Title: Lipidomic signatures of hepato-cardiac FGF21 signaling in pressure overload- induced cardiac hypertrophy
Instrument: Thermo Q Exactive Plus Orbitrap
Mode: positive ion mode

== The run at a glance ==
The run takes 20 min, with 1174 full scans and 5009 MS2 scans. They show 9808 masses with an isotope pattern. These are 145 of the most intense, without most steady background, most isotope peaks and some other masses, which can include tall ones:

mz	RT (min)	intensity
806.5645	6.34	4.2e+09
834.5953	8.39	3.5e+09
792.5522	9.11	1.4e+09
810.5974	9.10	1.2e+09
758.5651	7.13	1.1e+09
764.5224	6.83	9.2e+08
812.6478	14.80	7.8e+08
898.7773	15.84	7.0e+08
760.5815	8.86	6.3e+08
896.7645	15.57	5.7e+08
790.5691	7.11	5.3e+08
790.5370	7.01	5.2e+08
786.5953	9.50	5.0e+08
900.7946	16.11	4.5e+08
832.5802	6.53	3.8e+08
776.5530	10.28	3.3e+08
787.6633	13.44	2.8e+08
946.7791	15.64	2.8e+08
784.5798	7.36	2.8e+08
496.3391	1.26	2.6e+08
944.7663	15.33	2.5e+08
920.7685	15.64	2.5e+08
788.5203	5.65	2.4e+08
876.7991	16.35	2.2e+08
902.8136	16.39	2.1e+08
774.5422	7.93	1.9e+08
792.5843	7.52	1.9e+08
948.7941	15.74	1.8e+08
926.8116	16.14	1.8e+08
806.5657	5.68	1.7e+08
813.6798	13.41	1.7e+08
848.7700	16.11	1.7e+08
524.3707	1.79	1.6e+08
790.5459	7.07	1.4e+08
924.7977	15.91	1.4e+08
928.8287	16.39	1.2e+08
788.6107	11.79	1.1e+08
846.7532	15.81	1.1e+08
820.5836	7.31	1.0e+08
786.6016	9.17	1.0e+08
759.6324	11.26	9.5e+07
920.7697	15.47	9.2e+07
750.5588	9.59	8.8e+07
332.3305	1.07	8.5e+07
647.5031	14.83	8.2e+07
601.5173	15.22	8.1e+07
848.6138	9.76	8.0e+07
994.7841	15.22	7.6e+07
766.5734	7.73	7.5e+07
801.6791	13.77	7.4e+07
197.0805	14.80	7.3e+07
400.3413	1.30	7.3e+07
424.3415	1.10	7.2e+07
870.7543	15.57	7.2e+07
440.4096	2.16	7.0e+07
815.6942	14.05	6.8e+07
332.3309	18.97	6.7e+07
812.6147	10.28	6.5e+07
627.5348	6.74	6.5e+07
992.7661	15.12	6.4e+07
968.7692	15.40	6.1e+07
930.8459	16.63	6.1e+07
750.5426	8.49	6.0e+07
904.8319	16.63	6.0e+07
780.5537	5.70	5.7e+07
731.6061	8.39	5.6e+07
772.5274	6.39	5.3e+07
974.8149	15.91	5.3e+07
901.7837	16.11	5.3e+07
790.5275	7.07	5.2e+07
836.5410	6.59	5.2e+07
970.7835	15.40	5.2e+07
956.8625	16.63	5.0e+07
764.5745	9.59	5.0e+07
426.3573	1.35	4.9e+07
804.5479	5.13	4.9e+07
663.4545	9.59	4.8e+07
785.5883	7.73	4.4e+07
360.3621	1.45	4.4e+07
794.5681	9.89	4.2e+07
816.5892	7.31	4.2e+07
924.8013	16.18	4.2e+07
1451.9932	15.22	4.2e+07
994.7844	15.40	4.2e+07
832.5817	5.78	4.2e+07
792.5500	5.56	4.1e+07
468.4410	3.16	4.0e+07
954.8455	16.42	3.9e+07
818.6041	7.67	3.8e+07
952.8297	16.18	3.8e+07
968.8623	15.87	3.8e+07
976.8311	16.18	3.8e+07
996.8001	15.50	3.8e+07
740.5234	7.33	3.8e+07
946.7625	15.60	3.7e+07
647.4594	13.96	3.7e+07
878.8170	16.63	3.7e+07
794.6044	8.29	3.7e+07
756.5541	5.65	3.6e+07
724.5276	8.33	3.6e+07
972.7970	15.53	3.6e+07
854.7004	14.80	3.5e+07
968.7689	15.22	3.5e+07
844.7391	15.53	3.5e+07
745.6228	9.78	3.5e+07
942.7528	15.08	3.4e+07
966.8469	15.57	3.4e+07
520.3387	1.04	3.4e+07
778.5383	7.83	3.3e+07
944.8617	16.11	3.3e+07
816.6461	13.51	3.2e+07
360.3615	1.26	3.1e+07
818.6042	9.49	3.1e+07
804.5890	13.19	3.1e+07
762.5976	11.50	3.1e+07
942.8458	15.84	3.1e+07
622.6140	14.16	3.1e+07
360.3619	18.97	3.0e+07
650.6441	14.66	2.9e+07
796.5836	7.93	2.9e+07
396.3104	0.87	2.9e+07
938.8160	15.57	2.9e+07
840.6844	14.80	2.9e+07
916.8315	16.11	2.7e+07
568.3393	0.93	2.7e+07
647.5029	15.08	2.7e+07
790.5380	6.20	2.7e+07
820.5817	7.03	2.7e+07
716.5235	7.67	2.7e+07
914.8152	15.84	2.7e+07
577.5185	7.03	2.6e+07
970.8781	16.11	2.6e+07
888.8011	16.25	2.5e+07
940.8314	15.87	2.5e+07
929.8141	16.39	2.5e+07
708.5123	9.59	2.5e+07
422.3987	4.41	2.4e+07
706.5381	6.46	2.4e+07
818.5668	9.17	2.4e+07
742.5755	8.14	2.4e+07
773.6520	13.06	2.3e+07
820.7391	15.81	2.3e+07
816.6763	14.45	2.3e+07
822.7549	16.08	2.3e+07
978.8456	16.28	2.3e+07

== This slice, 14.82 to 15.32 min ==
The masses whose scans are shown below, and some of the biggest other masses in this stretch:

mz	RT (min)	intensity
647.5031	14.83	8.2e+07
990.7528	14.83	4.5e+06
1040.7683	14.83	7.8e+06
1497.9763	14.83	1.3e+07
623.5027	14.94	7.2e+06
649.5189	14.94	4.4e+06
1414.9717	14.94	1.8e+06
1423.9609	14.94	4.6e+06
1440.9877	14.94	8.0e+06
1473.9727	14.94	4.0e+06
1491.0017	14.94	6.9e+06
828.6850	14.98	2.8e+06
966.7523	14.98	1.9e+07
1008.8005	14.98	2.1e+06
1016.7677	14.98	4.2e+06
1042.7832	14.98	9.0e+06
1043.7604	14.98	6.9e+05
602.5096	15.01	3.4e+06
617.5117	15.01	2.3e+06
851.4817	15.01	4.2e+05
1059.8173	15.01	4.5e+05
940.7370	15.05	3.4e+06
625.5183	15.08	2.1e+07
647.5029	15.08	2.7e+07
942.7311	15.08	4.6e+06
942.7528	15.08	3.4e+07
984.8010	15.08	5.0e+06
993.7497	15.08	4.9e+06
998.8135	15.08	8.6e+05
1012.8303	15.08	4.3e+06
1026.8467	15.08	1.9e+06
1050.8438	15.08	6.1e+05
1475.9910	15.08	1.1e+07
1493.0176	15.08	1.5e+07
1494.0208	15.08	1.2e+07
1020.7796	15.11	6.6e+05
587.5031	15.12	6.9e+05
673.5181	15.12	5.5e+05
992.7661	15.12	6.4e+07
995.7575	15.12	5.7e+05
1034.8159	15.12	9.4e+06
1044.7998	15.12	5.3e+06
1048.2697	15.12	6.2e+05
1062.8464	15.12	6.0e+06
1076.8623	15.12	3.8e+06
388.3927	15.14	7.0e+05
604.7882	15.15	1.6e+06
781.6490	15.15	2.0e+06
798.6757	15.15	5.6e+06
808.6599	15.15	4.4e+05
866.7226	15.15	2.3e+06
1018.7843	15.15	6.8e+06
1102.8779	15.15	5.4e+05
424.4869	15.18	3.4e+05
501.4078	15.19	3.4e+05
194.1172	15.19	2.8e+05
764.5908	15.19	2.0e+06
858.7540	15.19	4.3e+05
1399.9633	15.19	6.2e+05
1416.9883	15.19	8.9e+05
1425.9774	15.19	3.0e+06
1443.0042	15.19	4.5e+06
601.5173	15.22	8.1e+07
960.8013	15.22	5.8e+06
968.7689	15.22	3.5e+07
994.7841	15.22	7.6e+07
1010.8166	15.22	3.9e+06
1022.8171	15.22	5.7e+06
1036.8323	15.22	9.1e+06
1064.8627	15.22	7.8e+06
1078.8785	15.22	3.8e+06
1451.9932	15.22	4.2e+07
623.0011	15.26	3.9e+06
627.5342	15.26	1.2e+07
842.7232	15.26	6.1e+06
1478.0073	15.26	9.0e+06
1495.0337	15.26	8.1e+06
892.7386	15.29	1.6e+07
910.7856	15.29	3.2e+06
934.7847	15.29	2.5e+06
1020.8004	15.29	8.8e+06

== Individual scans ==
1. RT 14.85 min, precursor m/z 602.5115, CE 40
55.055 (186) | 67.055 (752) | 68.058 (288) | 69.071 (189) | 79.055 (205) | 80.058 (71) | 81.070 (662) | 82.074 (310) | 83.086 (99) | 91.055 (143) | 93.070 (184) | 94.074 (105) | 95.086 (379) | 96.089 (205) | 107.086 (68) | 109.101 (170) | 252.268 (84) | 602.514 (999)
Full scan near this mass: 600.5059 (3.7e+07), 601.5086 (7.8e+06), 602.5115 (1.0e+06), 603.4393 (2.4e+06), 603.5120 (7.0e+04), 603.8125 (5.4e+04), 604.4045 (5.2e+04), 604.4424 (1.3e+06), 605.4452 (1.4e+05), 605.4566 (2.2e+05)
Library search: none. Candidate ion formulas, none certain: C38H68NO4+ 0.42. By mass alone: 109.101 C8H13+, 107.086 C8H11+, 95.086 C7H11+, 93.070 C7H9+, 91.055 C7H7+, 83.086 C6H11+, 81.070 C6H9+, 79.055 C6H7+, 69.071 C5H9+, 67.055 C5H7+, 55.055 C4H7+.

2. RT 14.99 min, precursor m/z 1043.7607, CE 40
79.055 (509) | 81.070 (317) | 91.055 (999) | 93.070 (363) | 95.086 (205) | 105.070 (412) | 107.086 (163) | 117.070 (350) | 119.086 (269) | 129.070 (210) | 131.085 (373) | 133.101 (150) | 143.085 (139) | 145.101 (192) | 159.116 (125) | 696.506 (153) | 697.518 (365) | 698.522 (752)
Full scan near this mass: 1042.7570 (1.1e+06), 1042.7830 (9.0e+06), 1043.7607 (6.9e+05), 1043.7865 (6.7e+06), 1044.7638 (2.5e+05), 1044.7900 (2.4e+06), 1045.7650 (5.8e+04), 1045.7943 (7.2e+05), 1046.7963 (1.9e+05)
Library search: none. Formula: undetermined. By mass alone: 145.101 C11H13+, 143.085 C11H11+, 133.101 C10H13+, 131.085 C10H11+, 129.070 C10H9+, 119.086 C9H11+, 117.070 C9H9+, 107.086 C8H11+, 105.070 C8H9+, 95.086 C7H11+, 93.070 C7H9+, 91.055 C7H7+, 81.070 C6H9+, 79.055 C6H7+. The spectrum may be mixed.

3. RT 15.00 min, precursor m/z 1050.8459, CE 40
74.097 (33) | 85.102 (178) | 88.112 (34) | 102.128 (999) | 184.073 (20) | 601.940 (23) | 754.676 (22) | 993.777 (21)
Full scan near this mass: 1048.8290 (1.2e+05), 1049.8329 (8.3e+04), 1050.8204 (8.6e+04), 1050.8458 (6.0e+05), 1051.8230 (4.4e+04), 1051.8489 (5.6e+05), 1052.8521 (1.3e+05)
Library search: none. Formula: undetermined. By mass alone: 102.128 C6H16N+, 85.102 C6H13+.

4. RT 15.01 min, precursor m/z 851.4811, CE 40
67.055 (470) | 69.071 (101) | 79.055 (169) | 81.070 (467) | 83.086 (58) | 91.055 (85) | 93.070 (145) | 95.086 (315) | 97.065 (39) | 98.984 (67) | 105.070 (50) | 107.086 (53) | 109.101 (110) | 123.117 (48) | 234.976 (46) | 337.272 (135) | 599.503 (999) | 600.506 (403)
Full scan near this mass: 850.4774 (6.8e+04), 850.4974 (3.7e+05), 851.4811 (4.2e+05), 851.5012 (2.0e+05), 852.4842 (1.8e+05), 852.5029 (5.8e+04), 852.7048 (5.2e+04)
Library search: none. Formula: undetermined. By mass alone: 109.101 C8H13+, 107.086 C8H11+, 105.070 C8H9+, 95.086 C7H11+, 93.070 C7H9+, 91.055 C7H7+, 83.086 C6H11+, 81.070 C6H9+, 79.055 C6H7+, 69.071 C5H9+, 67.055 C5H7+.

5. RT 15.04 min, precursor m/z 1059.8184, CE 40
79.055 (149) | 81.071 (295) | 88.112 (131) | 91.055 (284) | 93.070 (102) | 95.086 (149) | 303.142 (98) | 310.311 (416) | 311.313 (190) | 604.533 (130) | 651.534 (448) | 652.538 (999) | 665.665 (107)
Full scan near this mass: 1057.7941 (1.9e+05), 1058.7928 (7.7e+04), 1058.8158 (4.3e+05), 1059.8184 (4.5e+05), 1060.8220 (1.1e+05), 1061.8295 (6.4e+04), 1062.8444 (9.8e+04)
Best ion formula, uncertain: C69H107N2O6+. Another ion of the same compound would help confirm this.
Fragment ions:
  665.665 C47H85O+
  604.533 C38H70NO4+
  310.311 C20H40NO+
  95.086 C7H11+
  93.070 C7H9+
  91.055 C7H7+
  88.112 C5H14N+
  81.071 C6H9+
  79.055 C6H7+

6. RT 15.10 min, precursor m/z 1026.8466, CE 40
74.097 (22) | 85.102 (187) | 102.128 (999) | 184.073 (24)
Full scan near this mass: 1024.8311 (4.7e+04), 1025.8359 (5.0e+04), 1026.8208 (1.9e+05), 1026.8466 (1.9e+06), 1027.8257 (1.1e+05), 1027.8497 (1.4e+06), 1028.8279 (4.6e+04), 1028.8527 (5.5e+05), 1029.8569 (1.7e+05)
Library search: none. Formula: undetermined. By mass alone: 102.128 C6H16N+, 85.102 C6H13+.

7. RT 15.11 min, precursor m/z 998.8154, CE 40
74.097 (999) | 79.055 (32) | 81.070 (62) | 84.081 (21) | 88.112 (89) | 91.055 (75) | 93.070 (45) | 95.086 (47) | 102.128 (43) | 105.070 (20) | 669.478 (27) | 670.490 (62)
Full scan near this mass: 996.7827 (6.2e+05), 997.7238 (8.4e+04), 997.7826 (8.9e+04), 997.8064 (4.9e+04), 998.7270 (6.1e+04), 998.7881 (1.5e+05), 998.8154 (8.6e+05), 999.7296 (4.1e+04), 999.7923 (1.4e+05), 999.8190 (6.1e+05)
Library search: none. Formula: undetermined. By mass alone: 91.055 C7H7+, 88.112 C5H14N+, 81.070 C6H9+, 74.097 C4H12N+.

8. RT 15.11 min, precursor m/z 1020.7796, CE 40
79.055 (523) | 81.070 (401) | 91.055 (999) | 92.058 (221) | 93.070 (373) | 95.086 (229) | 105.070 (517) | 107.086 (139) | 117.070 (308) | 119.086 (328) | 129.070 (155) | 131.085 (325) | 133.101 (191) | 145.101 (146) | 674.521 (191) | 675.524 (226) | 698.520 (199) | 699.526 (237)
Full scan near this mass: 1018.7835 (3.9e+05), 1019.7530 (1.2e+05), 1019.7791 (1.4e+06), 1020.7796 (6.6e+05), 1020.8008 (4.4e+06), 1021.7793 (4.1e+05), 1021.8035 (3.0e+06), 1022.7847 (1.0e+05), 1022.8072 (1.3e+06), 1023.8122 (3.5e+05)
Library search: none. Formula: undetermined. By mass alone: 145.101 C11H13+, 133.101 C10H13+, 131.085 C10H11+, 129.070 C10H9+, 119.086 C9H11+, 117.070 C9H9+, 107.086 C8H11+, 105.070 C8H9+, 95.086 C7H11+, 93.070 C7H9+, 91.055 C7H7+, 81.070 C6H9+, 79.055 C6H7+. The spectrum may be mixed.

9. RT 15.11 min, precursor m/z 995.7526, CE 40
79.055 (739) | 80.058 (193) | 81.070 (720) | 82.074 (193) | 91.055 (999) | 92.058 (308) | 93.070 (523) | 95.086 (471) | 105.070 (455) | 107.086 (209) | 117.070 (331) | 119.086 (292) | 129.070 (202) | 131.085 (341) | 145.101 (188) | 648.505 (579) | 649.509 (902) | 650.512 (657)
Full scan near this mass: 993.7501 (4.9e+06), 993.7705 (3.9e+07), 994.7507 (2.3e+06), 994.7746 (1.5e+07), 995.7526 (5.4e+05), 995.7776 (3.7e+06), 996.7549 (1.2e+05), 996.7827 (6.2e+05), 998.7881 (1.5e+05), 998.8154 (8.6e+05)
Best ion formula, uncertain: C63H104KO6+. The spectrum may be mixed.
Fragment ions:
  649.509 C45H70K+
  648.505 C45H69K+•
  145.101 C11H13+
  131.085 C10H11+
  129.070 C10H9+
  119.086 C9H11+
  117.070 C9H9+
  107.086 C8H11+
  105.070 C8H9+
  95.086 C7H11+
  93.070 C7H9+
  91.055 C7H7+
  81.070 C6H9+
  79.055 C6H7+

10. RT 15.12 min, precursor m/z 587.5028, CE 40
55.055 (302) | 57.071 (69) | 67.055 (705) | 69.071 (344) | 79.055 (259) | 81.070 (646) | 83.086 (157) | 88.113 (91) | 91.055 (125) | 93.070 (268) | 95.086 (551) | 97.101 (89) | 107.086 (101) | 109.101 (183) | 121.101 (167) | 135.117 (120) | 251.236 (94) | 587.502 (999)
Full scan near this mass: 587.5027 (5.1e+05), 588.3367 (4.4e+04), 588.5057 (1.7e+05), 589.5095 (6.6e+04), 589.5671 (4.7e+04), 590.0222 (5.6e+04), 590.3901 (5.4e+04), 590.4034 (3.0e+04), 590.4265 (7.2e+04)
C38H67O4+; most likely C38H68O5 as [M+H-H2O]+. No structure assigned.
Fragment ions:
  587.502 C38H67O4+ precursor
  251.236 C17H31O+
  135.117 C10H15+
  121.101 C9H13+
  109.101 C8H13+
  107.086 C8H11+
  97.101 C7H13+
  95.086 C7H11+
  93.070 C7H9+
  91.055 C7H7+
  83.086 C6H11+
  81.070 C6H9+
  79.055 C6H7+
  69.071 C5H9+
  67.055 C5H7+
  57.071 C4H9+
  55.055 C4H7+

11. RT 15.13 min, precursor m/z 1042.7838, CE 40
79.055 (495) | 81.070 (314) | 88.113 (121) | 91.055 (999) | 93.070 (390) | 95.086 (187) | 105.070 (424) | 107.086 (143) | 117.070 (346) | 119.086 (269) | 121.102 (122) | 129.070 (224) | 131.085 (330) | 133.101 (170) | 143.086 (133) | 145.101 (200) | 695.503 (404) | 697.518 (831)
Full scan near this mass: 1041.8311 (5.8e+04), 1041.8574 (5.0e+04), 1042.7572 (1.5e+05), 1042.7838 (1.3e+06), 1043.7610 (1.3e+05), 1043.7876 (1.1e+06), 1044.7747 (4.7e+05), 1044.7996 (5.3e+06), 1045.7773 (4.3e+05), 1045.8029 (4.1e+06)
C69H104NO6+; most likely C69H100O6 as [M+NH4]+. No structure assigned. Likely class: Glycerolipids.
Fragment ions:
  697.518 C47H69O4+
  695.503 C47H67O4+
  145.101 C11H13+
  143.086 C11H11+
  133.101 C10H13+
  131.085 C10H11+
  129.070 C10H9+
  121.102 C9H13+
  119.086 C9H11+
  117.070 C9H9+
  107.086 C8H11+
  105.070 C8H9+
  95.086 C7H11+
  93.070 C7H9+
  91.055 C7H7+
  81.070 C6H9+
  79.055 C6H7+

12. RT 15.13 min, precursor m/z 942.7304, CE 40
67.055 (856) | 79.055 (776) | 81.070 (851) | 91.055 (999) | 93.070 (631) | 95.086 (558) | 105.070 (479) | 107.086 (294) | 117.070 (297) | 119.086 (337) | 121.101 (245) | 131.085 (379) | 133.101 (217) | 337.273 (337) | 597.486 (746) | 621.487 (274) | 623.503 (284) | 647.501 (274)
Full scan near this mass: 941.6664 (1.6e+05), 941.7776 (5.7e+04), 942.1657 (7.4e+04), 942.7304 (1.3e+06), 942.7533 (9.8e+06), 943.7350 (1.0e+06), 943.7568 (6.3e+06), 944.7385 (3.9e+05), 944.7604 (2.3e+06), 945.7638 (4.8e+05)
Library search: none. Formula: undetermined. By mass alone: 133.101 C10H13+, 131.085 C10H11+, 121.101 C9H13+, 119.086 C9H11+, 117.070 C9H9+, 107.086 C8H11+, 105.070 C8H9+, 95.086 C7H11+, 93.070 C7H9+, 91.055 C7H7+, 81.070 C6H9+, 79.055 C6H7+, 67.055 C5H7+. The spectrum may be mixed.

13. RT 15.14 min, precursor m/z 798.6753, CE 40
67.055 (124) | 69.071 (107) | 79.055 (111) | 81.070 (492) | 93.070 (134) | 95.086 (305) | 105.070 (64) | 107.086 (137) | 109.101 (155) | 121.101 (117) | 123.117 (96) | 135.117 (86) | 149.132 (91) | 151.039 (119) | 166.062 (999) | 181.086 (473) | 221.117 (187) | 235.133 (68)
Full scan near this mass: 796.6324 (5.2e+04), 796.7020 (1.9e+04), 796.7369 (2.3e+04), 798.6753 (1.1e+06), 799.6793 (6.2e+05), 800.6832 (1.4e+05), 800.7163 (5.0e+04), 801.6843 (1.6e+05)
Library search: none. Formula: undetermined. By mass alone: 149.132 C11H17+, 135.117 C10H15+, 123.117 C9H15+, 121.101 C9H13+, 109.101 C8H13+, 107.086 C8H11+, 105.070 C8H9+, 95.086 C7H11+, 93.070 C7H9+, 81.070 C6H9+, 79.055 C6H7+, 69.071 C5H9+, 67.055 C5H7+.

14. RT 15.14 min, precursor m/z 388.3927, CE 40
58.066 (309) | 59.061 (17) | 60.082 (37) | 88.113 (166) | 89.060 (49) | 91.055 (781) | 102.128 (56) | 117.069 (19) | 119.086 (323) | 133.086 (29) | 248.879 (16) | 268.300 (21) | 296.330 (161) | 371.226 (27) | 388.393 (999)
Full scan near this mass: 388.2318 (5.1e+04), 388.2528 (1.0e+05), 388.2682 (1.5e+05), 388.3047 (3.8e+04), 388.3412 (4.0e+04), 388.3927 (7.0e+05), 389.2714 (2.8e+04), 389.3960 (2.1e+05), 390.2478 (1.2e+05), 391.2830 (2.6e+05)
[M]+ of C27H50N; probably N-Benzyldimethylstearyl ammonium, CCCCCCCCCCCCCCCCCC[N+](C)(C)Cc1ccccc1 or a near isomer. Likely class: Benzene and substituted derivatives.
Fragment ions:
  388.393 C27H50N+ precursor
  296.330 C20H42N+ (C7H8 lost)
  119.086 C9H11+
  102.128 C6H16N+
  91.055 C7H7+
  88.113 C5H14N+
  60.082 C3H10N+
  58.066 C3H8N+

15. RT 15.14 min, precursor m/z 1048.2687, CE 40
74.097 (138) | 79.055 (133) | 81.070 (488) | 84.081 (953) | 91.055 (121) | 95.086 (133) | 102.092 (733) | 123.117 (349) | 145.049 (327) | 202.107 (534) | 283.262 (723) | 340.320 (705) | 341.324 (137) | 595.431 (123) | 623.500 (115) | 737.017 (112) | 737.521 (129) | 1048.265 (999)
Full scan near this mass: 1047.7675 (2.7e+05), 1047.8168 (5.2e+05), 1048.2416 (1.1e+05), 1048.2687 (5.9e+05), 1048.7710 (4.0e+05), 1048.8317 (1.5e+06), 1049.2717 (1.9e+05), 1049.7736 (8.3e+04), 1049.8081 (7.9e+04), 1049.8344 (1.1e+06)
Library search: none. Formula: undetermined. By mass alone: 123.117 C9H15+, 95.086 C7H11+, 91.055 C7H7+, 84.081 C5H10N+, 81.070 C6H9+, 79.055 C6H7+, 74.097 C4H12N+. The spectrum may be mixed.

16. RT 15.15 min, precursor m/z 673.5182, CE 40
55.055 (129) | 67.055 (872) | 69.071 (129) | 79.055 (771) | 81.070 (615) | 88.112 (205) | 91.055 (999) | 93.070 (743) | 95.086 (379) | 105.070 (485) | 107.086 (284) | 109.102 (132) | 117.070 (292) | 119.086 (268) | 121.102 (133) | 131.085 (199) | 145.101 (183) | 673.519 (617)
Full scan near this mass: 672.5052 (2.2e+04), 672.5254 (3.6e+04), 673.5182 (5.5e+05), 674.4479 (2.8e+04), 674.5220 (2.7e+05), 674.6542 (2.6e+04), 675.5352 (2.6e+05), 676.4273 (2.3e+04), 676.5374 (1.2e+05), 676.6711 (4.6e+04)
Best ion formula, uncertain: C45H69O4+.
Fragment ions:
  673.519 C45H69O4+ precursor
  145.101 C11H13+
  131.085 C10H11+
  121.102 C9H13+
  119.086 C9H11+
  117.070 C9H9+
  109.102 C8H13+
  107.086 C8H11+
  105.070 C8H9+
  95.086 C7H11+
  93.070 C7H9+
  91.055 C7H7+
  81.070 C6H9+
  79.055 C6H7+
  69.071 C5H9+
  67.055 C5H7+
  55.055 C4H7+

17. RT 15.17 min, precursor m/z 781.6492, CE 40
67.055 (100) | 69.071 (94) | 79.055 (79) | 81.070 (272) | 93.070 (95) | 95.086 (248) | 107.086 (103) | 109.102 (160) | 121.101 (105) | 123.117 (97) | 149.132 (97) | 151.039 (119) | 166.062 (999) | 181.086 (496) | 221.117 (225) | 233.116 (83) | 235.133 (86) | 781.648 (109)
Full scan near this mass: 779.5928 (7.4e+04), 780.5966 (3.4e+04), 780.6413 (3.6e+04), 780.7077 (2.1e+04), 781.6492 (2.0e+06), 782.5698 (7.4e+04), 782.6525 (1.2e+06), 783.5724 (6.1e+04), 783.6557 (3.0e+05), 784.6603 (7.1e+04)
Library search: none. Formula: undetermined. By mass alone: 149.132 C11H17+, 123.117 C9H15+, 121.101 C9H13+, 109.102 C8H13+, 107.086 C8H11+, 95.086 C7H11+, 93.070 C7H9+, 81.070 C6H9+, 79.055 C6H7+, 69.071 C5H9+, 67.055 C5H7+.

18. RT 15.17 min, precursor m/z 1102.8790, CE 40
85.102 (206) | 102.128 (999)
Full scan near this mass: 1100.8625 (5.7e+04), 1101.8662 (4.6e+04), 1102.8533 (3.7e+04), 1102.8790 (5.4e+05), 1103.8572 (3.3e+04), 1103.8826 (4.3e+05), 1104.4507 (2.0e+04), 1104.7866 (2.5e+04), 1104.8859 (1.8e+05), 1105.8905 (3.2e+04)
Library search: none. Formula: undetermined. By mass alone: 102.128 C6H16N+, 85.102 C6H13+.

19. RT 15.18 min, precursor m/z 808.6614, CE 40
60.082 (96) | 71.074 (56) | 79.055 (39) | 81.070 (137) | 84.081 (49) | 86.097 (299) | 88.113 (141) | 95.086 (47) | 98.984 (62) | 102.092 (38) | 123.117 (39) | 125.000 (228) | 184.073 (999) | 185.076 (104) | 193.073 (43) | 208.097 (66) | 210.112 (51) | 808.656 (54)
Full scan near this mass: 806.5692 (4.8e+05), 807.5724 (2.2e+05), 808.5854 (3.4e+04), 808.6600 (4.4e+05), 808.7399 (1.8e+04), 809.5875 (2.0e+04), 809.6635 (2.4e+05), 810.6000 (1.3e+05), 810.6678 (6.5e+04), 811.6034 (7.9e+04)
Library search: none. Formula: undetermined. By mass alone: 88.113 C5H14N+, 86.097 C5H12N+, 81.070 C6H9+, 60.082 C3H10N+.

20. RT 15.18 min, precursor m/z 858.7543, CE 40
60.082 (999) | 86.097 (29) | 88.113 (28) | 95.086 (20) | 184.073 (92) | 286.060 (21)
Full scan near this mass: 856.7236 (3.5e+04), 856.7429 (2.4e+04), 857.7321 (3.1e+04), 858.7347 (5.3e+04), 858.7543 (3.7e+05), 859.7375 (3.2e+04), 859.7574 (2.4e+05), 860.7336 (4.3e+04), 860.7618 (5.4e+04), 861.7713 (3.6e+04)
Best ion formula, uncertain: C54H100NO6+. This spectrum alone may not be enough to confirm it.

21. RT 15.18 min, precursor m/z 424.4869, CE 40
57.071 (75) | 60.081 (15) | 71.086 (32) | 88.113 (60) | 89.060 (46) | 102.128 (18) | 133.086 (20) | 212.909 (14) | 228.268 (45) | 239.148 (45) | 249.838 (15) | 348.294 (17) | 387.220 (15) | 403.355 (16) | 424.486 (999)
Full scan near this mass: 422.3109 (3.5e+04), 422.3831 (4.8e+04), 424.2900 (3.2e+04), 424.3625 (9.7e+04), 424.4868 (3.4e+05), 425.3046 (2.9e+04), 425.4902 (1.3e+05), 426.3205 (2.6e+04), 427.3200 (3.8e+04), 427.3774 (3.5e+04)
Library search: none. Formula: undetermined. By mass alone: 102.128 C6H16N+, 89.060 C4H9O2+, 88.113 C5H14N+, 71.086 C5H11+, 60.081 C3H10N+, 57.071 C4H9+.

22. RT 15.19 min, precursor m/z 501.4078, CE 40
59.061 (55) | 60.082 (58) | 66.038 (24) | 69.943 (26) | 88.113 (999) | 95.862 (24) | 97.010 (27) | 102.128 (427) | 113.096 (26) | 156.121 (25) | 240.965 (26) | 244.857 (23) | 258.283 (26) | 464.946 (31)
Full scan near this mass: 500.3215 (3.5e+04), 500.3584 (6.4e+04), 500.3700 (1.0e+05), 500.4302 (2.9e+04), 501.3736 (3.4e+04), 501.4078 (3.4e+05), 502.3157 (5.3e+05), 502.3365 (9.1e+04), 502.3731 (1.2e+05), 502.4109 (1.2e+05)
Best ion formula, uncertain: C24H57N2O8+. Another ion of the same compound would help confirm this.
Fragment ions:
  102.128 C6H16N+
  88.113 C5H14N+
  60.082 C3H10N+
  59.061 C2H7N2+

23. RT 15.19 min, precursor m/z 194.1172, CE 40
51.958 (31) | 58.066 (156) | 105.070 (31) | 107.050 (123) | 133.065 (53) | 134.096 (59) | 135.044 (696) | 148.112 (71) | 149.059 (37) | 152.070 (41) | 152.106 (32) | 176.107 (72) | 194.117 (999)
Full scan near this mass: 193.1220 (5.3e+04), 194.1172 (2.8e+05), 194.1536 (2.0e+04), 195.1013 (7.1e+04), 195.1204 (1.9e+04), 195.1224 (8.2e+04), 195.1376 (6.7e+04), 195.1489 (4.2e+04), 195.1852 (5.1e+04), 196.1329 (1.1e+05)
[M]+ of C11H16NO2; best candidate, uncertain: (4-carboxyphenyl)methyl-trimethylazanium, C[N+](C)(C)Cc1ccc(C(=O)O)cc1.
Fragment ions:
  194.117 C11H16NO2+ precursor
  176.107 C11H14NO+ (H2O lost)
  152.070 C8H10NO2+ (C3H6 lost)
  149.059 C9H9O2+ (C2H7N lost)
  148.112 C10H14N+ (CH2O2 lost)
  135.044 C8H7O2+ (C3H9N lost)
  134.096 C9H12N+ (C2H4O2 lost)
  133.065 C9H9O+ (C2H7NO lost)
  107.050 C7H7O+ (C4H9NO lost)
  105.070 C8H9+ (C3H7NO2 lost)
  58.066 C3H8N+
Candidates for C11H16NO2 [M]+, with the chance of each:
  (4-carboxyphenyl)methyl-trimethylazanium, C[N+](C)(C)Cc1ccc(C(=O)O)cc1 0.55
  (3-carboxyphenyl)methyl-trimethylazanium, C[N+](C)(C)Cc1cccc(C(=O)O)c1 0.06
  something else 0.39

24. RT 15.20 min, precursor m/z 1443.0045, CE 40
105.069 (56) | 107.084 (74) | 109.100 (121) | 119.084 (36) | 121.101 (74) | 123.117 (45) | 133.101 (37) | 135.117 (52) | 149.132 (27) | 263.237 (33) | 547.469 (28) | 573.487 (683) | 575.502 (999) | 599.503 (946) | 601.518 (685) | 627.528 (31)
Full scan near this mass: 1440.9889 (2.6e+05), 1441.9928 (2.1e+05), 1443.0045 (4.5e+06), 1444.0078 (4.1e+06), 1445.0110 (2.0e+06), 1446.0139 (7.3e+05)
Best ion formula, uncertain: C79H146NO17P2+. Some main peaks are unassigned, so the spectrum may be mixed.

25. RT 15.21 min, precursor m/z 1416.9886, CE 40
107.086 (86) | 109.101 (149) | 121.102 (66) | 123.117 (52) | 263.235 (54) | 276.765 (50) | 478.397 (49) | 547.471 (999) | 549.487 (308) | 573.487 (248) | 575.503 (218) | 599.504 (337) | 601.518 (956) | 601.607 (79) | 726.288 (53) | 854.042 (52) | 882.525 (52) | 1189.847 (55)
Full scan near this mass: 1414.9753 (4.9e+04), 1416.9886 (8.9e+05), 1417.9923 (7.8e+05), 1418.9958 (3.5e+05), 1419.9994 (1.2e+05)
Best ion formula, uncertain: C77H144NO17P2+. Some main peaks are unassigned, so the spectrum may be mixed.

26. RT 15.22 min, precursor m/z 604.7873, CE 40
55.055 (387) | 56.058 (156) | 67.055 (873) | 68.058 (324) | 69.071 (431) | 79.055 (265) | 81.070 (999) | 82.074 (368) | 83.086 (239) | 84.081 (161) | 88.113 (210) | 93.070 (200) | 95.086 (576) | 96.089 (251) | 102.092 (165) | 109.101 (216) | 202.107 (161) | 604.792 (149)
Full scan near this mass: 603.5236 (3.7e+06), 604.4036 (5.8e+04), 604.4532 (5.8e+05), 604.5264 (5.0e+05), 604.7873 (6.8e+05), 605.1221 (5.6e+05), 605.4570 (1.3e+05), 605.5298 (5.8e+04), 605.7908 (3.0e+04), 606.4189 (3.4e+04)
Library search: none. Formula: undetermined. By mass alone: 109.101 C8H13+, 95.086 C7H11+, 93.070 C7H9+, 88.113 C5H14N+, 84.081 C5H10N+, 83.086 C6H11+, 81.070 C6H9+, 79.055 C6H7+, 69.071 C5H9+, 67.055 C5H7+, 55.055 C4H7+. The spectrum may be mixed.

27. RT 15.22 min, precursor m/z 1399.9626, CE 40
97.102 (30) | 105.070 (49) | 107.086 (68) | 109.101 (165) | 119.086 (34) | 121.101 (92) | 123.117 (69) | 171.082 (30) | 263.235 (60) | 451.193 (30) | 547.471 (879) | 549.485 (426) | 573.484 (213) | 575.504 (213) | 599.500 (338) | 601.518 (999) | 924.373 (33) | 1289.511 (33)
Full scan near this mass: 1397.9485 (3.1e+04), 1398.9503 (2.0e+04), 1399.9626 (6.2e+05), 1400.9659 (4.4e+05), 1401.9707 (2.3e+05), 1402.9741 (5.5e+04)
Ion formula C77H141O17P2+; adduct and structure open. Some main peaks are unassigned, so the spectrum may be mixed.

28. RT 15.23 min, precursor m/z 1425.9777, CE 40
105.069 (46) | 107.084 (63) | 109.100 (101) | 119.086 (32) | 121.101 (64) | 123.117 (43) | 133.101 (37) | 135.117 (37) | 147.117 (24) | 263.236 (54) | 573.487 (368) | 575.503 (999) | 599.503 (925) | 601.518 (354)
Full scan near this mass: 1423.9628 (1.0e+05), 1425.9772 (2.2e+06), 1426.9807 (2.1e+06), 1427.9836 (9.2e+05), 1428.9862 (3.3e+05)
Best ion formula, uncertain: C79H143O17P2+. Another ion of the same compound would help confirm this. Some main peaks are unassigned, so the spectrum may be mixed.

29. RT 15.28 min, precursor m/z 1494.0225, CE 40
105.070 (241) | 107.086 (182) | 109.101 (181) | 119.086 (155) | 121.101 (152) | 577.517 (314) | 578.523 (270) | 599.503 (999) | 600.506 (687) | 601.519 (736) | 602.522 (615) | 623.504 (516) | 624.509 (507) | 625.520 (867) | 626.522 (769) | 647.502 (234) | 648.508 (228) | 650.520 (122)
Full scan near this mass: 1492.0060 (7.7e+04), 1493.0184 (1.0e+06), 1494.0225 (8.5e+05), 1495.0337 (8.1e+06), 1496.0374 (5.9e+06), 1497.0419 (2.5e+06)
Best ion formula, uncertain: C83H148NO17P2+. The selected precursor is its M+1 isotope peak.

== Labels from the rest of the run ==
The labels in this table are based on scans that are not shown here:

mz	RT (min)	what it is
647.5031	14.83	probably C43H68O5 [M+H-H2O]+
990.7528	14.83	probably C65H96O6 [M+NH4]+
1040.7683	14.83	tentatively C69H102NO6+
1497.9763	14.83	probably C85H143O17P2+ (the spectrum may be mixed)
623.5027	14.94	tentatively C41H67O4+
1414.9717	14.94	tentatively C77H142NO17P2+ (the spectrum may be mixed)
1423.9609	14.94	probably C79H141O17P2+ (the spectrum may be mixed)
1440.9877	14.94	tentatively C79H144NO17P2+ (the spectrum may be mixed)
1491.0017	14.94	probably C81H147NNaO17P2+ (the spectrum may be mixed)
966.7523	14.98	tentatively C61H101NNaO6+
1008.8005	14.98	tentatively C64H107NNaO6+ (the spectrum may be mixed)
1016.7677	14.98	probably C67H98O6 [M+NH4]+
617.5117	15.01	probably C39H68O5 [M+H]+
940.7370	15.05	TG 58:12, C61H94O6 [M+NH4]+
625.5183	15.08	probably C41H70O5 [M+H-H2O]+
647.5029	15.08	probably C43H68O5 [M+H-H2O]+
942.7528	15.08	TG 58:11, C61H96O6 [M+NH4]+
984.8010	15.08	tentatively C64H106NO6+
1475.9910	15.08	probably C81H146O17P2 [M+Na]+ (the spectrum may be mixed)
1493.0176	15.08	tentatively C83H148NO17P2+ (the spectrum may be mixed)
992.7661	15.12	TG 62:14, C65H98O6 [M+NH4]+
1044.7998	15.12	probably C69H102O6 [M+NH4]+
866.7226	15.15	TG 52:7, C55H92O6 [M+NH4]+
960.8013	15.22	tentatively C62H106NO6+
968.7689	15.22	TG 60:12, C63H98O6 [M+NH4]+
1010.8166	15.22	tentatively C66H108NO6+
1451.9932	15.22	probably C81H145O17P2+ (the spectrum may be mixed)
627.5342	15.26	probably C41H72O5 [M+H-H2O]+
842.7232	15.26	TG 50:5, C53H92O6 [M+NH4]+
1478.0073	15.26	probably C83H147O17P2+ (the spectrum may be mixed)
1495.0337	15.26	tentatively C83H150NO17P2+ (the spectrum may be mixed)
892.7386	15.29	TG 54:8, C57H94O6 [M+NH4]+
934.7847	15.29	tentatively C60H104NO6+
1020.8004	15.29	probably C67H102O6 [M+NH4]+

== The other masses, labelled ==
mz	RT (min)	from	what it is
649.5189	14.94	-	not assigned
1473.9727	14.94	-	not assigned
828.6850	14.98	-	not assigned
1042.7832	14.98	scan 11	probably C69H100O6 [M+NH4]+
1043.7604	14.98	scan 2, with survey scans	probably an isotope peak of 1042.7559
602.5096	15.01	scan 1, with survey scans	probably an isotope peak of 599.5026
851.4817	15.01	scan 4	not assigned
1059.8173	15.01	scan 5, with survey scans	probably an isotope peak of 1058.8152, and not the ion that its scan alone suggests
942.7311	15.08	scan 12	not assigned
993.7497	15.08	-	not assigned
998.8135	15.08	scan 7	not assigned
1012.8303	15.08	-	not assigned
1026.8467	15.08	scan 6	not assigned
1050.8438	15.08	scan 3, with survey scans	probably an isotope peak of 1048.8307
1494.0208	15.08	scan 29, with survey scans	probably an isotope peak of 1493.0176
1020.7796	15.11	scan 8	not assigned
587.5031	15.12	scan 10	probably C38H68O5 [M+H-H2O]+
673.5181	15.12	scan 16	tentatively C45H69O4+
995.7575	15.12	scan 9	tentatively C63H104KO6+ (the spectrum may be mixed)
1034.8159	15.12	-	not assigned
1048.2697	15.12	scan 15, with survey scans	probably an isotope peak of 1047.7679
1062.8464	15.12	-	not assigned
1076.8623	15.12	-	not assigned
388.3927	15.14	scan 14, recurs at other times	likely N-Benzyldimethylstearyl ammonium or an isomer, C27H50N [M]+, usually a lab contaminant (perhaps background, or a peak's tail)
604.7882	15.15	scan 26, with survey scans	probably an isotope peak of 604.4540
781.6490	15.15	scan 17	not assigned
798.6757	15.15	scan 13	not assigned
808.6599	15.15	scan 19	not assigned
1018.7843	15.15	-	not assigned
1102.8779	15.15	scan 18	not assigned
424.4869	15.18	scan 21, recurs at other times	not assigned (perhaps background, or a peak's tail)
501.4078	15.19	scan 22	tentatively C24H57N2O8+
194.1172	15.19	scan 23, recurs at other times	tentatively (4-carboxyphenyl)methyl-trimethylazanium, C11H16NO2 [M]+, usually a lab contaminant (perhaps background, or a peak's tail)
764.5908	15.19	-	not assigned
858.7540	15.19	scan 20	tentatively C54H100NO6+
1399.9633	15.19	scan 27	probably C77H141O17P2+ (the spectrum may be mixed)
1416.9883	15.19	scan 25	tentatively C77H144NO17P2+ (the spectrum may be mixed)
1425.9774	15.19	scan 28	tentatively C79H143O17P2+ (the spectrum may be mixed)
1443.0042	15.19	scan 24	tentatively C79H146NO17P2+ (the spectrum may be mixed)
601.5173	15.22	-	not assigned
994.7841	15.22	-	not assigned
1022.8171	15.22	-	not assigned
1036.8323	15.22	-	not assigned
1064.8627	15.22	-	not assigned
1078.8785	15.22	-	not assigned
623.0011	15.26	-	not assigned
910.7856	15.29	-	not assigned